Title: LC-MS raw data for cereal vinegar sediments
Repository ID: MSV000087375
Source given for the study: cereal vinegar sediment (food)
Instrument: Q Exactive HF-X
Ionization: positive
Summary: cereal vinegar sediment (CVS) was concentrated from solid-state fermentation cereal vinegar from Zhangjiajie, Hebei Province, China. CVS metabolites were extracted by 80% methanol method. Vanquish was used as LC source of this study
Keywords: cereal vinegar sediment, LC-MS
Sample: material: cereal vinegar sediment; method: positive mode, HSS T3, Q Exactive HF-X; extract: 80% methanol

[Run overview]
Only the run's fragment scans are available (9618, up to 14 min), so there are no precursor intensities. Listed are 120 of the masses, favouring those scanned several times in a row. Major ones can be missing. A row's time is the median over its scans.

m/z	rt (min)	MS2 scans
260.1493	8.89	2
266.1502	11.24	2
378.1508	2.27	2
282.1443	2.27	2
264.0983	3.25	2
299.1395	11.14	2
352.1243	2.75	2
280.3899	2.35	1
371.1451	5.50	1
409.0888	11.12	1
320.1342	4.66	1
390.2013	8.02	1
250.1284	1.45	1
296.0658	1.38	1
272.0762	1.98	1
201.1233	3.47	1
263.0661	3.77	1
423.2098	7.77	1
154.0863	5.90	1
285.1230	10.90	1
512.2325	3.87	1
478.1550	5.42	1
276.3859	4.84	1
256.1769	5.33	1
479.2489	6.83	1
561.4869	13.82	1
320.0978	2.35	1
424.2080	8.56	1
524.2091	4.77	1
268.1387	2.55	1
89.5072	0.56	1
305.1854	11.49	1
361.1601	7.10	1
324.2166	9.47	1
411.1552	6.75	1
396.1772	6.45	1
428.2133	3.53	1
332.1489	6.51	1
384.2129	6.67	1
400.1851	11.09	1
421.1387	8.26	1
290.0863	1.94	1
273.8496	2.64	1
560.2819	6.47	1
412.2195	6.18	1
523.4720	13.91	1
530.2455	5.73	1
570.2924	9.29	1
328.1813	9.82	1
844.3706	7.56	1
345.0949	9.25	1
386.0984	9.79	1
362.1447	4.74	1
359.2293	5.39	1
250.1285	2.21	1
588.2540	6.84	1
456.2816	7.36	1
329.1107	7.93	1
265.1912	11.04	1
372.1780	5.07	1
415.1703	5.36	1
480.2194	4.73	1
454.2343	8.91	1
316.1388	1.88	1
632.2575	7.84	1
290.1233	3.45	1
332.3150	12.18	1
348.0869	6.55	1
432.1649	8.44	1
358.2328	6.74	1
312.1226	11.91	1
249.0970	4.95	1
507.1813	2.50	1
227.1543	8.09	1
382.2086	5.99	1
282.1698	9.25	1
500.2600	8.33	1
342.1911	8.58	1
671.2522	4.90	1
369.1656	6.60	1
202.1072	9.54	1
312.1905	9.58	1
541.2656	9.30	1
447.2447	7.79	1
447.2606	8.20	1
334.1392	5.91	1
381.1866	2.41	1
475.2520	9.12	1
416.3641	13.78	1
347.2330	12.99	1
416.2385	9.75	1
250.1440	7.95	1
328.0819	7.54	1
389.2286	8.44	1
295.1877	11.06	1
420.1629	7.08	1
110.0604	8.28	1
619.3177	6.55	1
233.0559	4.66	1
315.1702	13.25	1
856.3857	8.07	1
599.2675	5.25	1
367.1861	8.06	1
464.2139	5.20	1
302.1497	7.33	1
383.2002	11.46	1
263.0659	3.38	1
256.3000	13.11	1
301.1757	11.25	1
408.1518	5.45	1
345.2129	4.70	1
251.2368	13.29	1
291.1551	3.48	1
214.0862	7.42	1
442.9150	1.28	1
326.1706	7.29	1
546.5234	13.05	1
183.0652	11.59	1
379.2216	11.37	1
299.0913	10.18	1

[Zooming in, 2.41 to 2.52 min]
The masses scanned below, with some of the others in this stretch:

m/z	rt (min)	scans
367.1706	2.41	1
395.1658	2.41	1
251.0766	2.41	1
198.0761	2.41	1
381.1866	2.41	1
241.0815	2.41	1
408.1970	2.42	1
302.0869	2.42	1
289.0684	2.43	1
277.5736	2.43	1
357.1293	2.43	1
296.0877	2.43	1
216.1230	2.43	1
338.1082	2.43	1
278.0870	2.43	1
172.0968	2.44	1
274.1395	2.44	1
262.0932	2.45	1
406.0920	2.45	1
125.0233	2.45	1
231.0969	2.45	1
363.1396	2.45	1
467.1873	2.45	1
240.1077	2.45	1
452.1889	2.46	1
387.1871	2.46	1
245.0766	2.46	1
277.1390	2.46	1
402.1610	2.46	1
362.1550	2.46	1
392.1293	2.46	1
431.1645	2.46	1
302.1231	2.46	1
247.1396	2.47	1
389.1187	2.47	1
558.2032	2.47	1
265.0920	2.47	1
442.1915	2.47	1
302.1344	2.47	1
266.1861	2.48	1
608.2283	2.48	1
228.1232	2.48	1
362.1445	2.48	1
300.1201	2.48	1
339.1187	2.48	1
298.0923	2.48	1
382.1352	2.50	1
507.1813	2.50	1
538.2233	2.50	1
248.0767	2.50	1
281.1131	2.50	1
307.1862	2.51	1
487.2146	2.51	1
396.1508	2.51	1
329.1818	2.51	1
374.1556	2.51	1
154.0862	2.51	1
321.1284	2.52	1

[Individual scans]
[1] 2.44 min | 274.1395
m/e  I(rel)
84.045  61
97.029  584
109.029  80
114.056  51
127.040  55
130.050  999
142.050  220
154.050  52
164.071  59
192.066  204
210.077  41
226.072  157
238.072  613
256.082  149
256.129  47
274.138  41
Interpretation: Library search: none. No confident formula. By mass alone: 154.050 C7H8NO3+, 142.050 C6H8NO3+, 130.050 C5H8NO3+, 127.040 C6H7O3+, 114.056 C5H8NO2+, 109.029 C6H5O2+, 97.029 C5H5O2+, 84.045 C4H6NO+.

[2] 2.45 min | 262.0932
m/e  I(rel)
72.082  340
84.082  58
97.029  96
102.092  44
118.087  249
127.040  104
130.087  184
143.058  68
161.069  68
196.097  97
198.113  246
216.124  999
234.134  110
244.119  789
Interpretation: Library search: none. No confident formula. By mass alone: 130.087 C6H12NO2+, 127.040 C6H7O3+, 118.087 C5H12NO2+, 97.029 C5H5O2+, 84.082 C5H10N+, 72.082 C4H10N+.

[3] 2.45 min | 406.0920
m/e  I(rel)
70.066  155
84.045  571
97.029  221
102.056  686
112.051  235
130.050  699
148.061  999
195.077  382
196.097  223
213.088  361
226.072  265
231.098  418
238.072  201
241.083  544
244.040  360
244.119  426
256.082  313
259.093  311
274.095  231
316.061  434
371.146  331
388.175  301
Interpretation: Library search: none. Formula candidates: C14H20N3O9S+ 0.08. Precursor loses C6H10O5 to 244.040. By mass alone: 130.050 C5H8NO3+, 112.051 C4H6N3O+, 102.056 C4H8NO2+, 97.029 C5H5O2+, 84.045 C4H6NO+, 70.066 C4H8N+.

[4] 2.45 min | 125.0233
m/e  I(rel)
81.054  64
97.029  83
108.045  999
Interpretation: Tentative composition C6H5O3+. The call may need more than this one scan.

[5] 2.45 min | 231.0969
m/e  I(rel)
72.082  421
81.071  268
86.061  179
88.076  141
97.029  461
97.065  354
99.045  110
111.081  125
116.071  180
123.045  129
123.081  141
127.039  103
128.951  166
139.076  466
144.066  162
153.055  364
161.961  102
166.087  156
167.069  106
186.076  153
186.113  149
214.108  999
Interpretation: Ion C9H15N2O5+, likely [M+H]+ of C9H14N2O5; structure open. (p = 0.84).
Peak formulas, by exact mass:
  72.082 C4H10N+
  81.071 C6H9+
  86.061 C4H8NO+
  88.076 C4H10NO+
  97.029 C5H5O2+
  97.065 C6H9O+
  99.045 C5H7O2+
  111.081 C7H11O+
  116.071 C5H10NO2+
  123.045 C7H7O2+
  123.081 C8H11O+
  127.039 C6H7O3+
  139.076 C8H11O2+ (CH4N2O3 lost)
  144.066 C6H10NO3+ (C3H5NO2 lost)
  153.055 C8H9O3+ (CH6N2O2 lost)
  186.076 C8H12NO4+ (CH3NO lost)

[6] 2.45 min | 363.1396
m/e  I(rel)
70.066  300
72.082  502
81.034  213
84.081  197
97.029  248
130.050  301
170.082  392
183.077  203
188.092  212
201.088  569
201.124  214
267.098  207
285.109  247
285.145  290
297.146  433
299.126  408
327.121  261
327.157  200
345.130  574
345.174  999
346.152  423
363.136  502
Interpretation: Tentative composition C14H23N2O9+. This ion alone may not settle the call. (p = 0.64).
Peak formulas, by exact mass:
  70.066 C4H8N+
  72.082 C4H10N+
  81.034 C5H5O+
  84.081 C5H10N+
  97.029 C5H5O2+
  130.050 C5H8NO3+
  170.082 C8H12NO3+
  183.077 C8H11N2O3+
  188.092 C8H14NO4+
  201.088 C8H13N2O4+
  201.124 C9H17N2O3+
  267.098 C12H15N2O5+
  285.109 C12H17N2O6+ (C2H6O3 lost)
  285.145 C13H21N2O5+ (CH2O4 lost)
  299.126 C13H19N2O6+ (CH2O2 + H2O lost)
  327.121 C14H19N2O7+ (2 H2O lost)
  345.130 C14H21N2O8+ (H2O lost)

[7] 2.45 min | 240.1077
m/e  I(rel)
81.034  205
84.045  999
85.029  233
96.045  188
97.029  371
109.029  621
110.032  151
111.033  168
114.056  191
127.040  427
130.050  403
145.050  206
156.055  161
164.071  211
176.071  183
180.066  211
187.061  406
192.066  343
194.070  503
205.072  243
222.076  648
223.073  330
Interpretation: Tentative composition C8H18NO7+. (p = 0.64).
Peak formulas, by exact mass:
  81.034 C5H5O+
  85.029 C4H5O2+
  97.029 C5H5O2+
  109.029 C6H5O2+
  127.040 C6H7O3+
  145.050 C6H9O4+
  187.061 C8H11O5+ (2 H2O + NH3 lost)
  205.072 C8H13O6+ (H2O + NH3 lost)

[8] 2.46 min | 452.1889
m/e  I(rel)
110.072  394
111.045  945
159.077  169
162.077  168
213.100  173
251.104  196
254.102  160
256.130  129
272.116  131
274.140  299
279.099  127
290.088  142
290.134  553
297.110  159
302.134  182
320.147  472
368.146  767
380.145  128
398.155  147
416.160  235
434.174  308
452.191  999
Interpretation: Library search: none. No confident formula. By mass alone: 159.077 C6H11N2O3+, 111.045 C6H7O2+, 110.072 C5H8N3+.

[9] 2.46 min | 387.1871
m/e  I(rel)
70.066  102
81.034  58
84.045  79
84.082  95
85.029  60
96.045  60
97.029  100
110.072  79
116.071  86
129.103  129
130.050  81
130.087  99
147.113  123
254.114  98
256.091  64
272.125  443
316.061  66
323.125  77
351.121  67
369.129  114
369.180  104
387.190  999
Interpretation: Tentative composition C16H27N4O7+. (p = 0.56).
Peak formulas, by exact mass:
  70.066 C4H8N+
  81.034 C5H5O+
  84.045 C4H6NO+
  84.082 C5H10N+
  85.029 C4H5O2+
  96.045 C5H6NO+
  97.029 C5H5O2+
  110.072 C5H8N3+
  116.071 C5H10NO2+
  129.103 C6H13N2O+
  130.050 C5H8NO3+
  130.087 C6H12NO2+
  147.113 C6H15N2O2+
  272.125 C11H18N3O5+
  323.125 C15H19N2O6+
  387.190 precursor

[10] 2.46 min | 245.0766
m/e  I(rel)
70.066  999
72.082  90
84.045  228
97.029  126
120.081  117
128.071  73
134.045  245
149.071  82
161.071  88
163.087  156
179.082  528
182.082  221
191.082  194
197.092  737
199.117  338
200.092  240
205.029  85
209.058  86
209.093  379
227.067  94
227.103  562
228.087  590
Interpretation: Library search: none. No confident formula. By mass alone: 128.071 C6H10NO2+, 120.081 C8H10N+, 97.029 C5H5O2+, 84.045 C4H6NO+, 72.082 C4H10N+, 70.066 C4H8N+.

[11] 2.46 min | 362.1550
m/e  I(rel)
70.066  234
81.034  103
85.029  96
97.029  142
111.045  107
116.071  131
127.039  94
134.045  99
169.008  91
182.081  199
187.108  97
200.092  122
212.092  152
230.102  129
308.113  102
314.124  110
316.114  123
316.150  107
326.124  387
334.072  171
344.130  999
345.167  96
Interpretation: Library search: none. No confident formula. Precursor loses C2H6O to 316.114. By mass alone: 116.071 C5H10NO2+, 111.045 C6H7O2+, 97.029 C5H5O2+, 85.029 C4H5O2+, 81.034 C5H5O+, 70.066 C4H8N+.

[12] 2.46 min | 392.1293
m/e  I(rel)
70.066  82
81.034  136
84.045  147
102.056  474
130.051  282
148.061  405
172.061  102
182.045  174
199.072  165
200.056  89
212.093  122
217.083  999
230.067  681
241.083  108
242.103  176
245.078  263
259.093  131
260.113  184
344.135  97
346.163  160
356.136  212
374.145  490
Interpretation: [M+H]+ of C14H21N3O10; a weak lead is Asp-Glu-Glu, NC(CC(=O)O)C(=O)NC(CCC(=O)O)C(=O)NC(CCC(=O)O)C(=O)O or something close to it. (p = 0.51).
Peak formulas, by exact mass:
  70.066 C4H8N+
  81.034 C5H5O+
  84.045 C4H6NO+
  102.056 C4H8NO2+
  130.051 C5H8NO3+
  148.061 C5H10NO4+
  172.061 C7H10NO4+
  182.045 C8H8NO4+
  199.072 C8H11N2O4+
  200.056 C8H10NO5+
  212.093 C10H14NO4+
  217.083 C8H13N2O5+
  230.067 C9H12NO6+
  241.083 C10H13N2O5+
  242.103 C11H16NO5+
  245.078 C9H13N2O6+
  259.093 C10H15N2O6+
  260.113 C11H18NO6+
Possible structures for C14H21N3O10 [M+H]+ (probability):
  Asp-Glu-Glu, NC(CC(=O)O)C(=O)NC(CCC(=O)O)C(=O)NC(CCC(=O)O)C(=O)O 10%
  something else 90%

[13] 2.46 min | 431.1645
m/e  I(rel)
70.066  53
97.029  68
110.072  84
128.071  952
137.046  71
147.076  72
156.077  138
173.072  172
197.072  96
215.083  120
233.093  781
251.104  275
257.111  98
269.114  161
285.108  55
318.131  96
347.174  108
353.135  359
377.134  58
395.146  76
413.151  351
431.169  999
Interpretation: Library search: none. No confident formula. Precursor loses C6H10O5 to 269.114. By mass alone: 156.077 C6H10N3O2+, 137.046 C5H5N4O+, 128.071 C6H10NO2+, 110.072 C5H8N3+, 97.029 C5H5O2+, 70.066 C4H8N+.

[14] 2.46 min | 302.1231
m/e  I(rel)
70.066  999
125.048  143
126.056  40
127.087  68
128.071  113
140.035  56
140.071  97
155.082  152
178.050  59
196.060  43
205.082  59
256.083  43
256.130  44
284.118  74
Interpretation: Tentative composition C13H20NO7+. This ion alone may not settle the call. (p = 0.75).
Peak formulas, by exact mass:
  70.066 C4H8N+
  125.048 C6H7NO2+•
  126.056 C6H8NO2+
  128.071 C6H10NO2+
  140.035 C6H6NO3+
  140.071 C7H10NO2+
  196.060 C9H10NO4+
  256.083 C11H14NO6+ (C2H6O lost)

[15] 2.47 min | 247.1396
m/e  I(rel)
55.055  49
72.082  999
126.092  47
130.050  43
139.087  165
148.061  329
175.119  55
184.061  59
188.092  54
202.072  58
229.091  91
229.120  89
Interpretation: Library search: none. Formula candidates: C9H19N4O4+ 0.35. By mass alone: 139.087 C7H11N2O+, 72.082 C4H10N+.

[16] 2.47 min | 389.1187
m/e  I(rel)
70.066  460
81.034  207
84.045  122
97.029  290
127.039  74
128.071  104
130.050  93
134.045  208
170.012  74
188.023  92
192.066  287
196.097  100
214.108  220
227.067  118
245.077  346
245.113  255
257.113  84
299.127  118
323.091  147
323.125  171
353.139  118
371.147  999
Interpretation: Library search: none. No confident formula. Precursor loses C6H10O5 to 227.067. By mass alone: 130.050 C5H8NO3+, 97.029 C5H5O2+, 84.045 C4H6NO+, 81.034 C5H5O+, 70.066 C4H8N+.

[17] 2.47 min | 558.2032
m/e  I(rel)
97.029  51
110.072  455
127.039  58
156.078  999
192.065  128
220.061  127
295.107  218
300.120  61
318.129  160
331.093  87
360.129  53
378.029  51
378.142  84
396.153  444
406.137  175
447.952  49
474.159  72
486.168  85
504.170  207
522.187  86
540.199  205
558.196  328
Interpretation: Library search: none. No confident formula. Precursor loses C6H10O5 to 396.153. By mass alone: 156.078 C6H10N3O2+, 127.039 C6H7O3+, 110.072 C5H8N3+, 97.029 C5H5O2+.

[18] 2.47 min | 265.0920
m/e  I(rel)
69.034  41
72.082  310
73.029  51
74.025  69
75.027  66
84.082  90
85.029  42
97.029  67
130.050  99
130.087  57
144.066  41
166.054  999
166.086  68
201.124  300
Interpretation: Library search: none. No confident formula. By mass alone: 130.087 C6H12NO2+, 130.050 C5H8NO3+, 97.029 C5H5O2+, 84.082 C5H10N+, 74.025 C2H4NO2+, 73.029 C3H5O2+, 72.082 C4H10N+.

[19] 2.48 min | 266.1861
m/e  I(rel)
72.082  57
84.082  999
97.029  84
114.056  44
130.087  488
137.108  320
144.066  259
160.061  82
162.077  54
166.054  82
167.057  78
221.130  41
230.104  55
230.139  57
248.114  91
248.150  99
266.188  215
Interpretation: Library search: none. Formula candidates: C14H24N3O2+ 0.40. By mass alone: 137.108 C8H13N2+, 130.087 C6H12NO2+, 97.029 C5H5O2+, 84.082 C5H10N+, 72.082 C4H10N+.

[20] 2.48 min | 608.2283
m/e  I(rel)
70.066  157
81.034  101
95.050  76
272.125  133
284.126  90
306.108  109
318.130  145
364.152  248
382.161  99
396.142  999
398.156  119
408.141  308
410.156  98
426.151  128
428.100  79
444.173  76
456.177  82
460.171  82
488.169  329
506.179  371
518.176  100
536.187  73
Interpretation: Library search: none. No confident formula. By mass alone: 95.050 C6H7O+, 81.034 C5H5O+, 70.066 C4H8N+.

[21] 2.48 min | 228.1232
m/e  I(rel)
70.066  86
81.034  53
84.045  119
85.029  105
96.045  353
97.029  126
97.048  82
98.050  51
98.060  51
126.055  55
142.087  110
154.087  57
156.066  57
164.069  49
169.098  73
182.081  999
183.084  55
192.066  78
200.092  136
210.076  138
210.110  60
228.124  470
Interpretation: The ion is C11H18NO4+.

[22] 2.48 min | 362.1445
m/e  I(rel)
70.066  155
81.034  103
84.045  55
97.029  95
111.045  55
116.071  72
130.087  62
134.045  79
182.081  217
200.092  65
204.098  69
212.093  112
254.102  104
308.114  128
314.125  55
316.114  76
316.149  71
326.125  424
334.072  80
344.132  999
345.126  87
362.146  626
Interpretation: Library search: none. No confident formula. Precursor loses 2 H2O to 326.125, 3 H2O to 308.114, C6H12O6 to 182.081. By mass alone: 130.087 C6H12NO2+, 116.071 C5H10NO2+, 111.045 C6H7O2+, 97.029 C5H5O2+, 84.045 C4H6NO+, 81.034 C5H5O+, 70.066 C4H8N+.

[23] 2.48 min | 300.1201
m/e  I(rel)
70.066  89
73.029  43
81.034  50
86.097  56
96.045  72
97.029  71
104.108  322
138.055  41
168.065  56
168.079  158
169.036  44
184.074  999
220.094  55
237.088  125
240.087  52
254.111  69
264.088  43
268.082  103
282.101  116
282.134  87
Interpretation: Tentatively the lipid LPC 2:0 (C10H22NO7P, [M+H]+). A better scan would help confirm this. (p = 0.66).
Peak formulas, by exact mass:
  70.066 C4H8N+
  73.029 C3H5O2+
  81.034 C5H5O+
  86.097 C5H12N+
  96.045 C5H6NO+
  97.029 C5H5O2+
  104.108 C5H14NO+
  138.055 C7H8NO2+
  168.079 C5H15NO3P+
  184.074 C5H15NO4P+

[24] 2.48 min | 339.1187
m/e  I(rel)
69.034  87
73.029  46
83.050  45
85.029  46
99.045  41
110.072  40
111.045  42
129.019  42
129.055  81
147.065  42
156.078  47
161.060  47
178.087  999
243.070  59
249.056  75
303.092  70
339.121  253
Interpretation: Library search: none. No confident formula. By mass alone: 129.055 C6H9O3+, 69.034 C4H5O+.

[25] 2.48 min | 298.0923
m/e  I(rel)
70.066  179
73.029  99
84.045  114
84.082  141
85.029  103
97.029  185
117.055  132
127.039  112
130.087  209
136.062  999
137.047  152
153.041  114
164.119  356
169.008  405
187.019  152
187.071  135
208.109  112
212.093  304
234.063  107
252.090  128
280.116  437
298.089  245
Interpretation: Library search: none. No confident formula. Precursor loses C3H2O3 to 212.093. By mass alone: 137.047 C5H5N4O+, 136.062 C5H6N5+, 130.087 C6H12NO2+, 127.039 C6H7O3+, 117.055 C5H9O3+, 97.029 C5H5O2+, 85.029 C4H5O2+, 84.082 C5H10N+, 84.045 C4H6NO+, 73.029 C3H5O2+, 70.066 C4H8N+.

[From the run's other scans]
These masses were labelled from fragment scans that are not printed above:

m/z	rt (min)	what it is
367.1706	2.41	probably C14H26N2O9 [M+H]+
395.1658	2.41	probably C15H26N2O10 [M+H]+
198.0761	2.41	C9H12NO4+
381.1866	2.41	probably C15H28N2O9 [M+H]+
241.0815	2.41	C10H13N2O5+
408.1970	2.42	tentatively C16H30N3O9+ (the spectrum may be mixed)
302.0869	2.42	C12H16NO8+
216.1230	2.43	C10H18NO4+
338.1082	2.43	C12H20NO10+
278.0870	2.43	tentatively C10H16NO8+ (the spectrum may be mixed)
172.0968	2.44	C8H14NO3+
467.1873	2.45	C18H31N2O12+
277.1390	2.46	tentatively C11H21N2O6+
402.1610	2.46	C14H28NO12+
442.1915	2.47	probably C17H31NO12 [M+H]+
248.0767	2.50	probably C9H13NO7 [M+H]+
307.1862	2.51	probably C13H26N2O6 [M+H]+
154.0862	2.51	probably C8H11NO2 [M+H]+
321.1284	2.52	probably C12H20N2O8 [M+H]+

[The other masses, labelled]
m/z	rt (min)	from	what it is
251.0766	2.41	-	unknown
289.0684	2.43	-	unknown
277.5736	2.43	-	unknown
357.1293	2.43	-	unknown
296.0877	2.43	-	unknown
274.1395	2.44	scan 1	unknown
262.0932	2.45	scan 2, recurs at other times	unknown (perhaps background, or a peak's tail)
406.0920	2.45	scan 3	unknown
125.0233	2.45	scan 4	tentatively C6H5O3+
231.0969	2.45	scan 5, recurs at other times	probably C9H14N2O5 [M+H]+ (perhaps background, or a peak's tail)
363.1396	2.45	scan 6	tentatively C14H23N2O9+
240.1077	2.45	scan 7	tentatively C8H18NO7+
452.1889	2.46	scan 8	unknown
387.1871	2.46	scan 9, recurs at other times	tentatively C16H27N4O7+ (perhaps background, or a peak's tail)
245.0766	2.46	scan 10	unknown
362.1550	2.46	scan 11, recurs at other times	unknown (perhaps background, or a peak's tail)
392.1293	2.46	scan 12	tentatively Asp-Glu-Glu or an isomer, C14H21N3O10 [M+H]+
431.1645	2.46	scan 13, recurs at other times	unknown (perhaps background, or a peak's tail)
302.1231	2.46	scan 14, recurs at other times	tentatively C13H20NO7+ (perhaps background, or a peak's tail)
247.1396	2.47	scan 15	unknown
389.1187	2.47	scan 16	unknown
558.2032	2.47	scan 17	unknown
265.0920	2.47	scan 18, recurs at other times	unknown (perhaps background, or a peak's tail)
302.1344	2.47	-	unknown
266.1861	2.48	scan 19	unknown
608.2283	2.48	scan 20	unknown
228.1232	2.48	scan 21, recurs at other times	probably C11H18NO4+ (perhaps background, or a peak's tail)
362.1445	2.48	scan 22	unknown
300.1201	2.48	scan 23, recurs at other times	tentatively LPC 2:0, C10H22NO7P [M+H]+, often an added standard (perhaps background, or a peak's tail)
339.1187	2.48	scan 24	unknown
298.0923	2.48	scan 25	unknown
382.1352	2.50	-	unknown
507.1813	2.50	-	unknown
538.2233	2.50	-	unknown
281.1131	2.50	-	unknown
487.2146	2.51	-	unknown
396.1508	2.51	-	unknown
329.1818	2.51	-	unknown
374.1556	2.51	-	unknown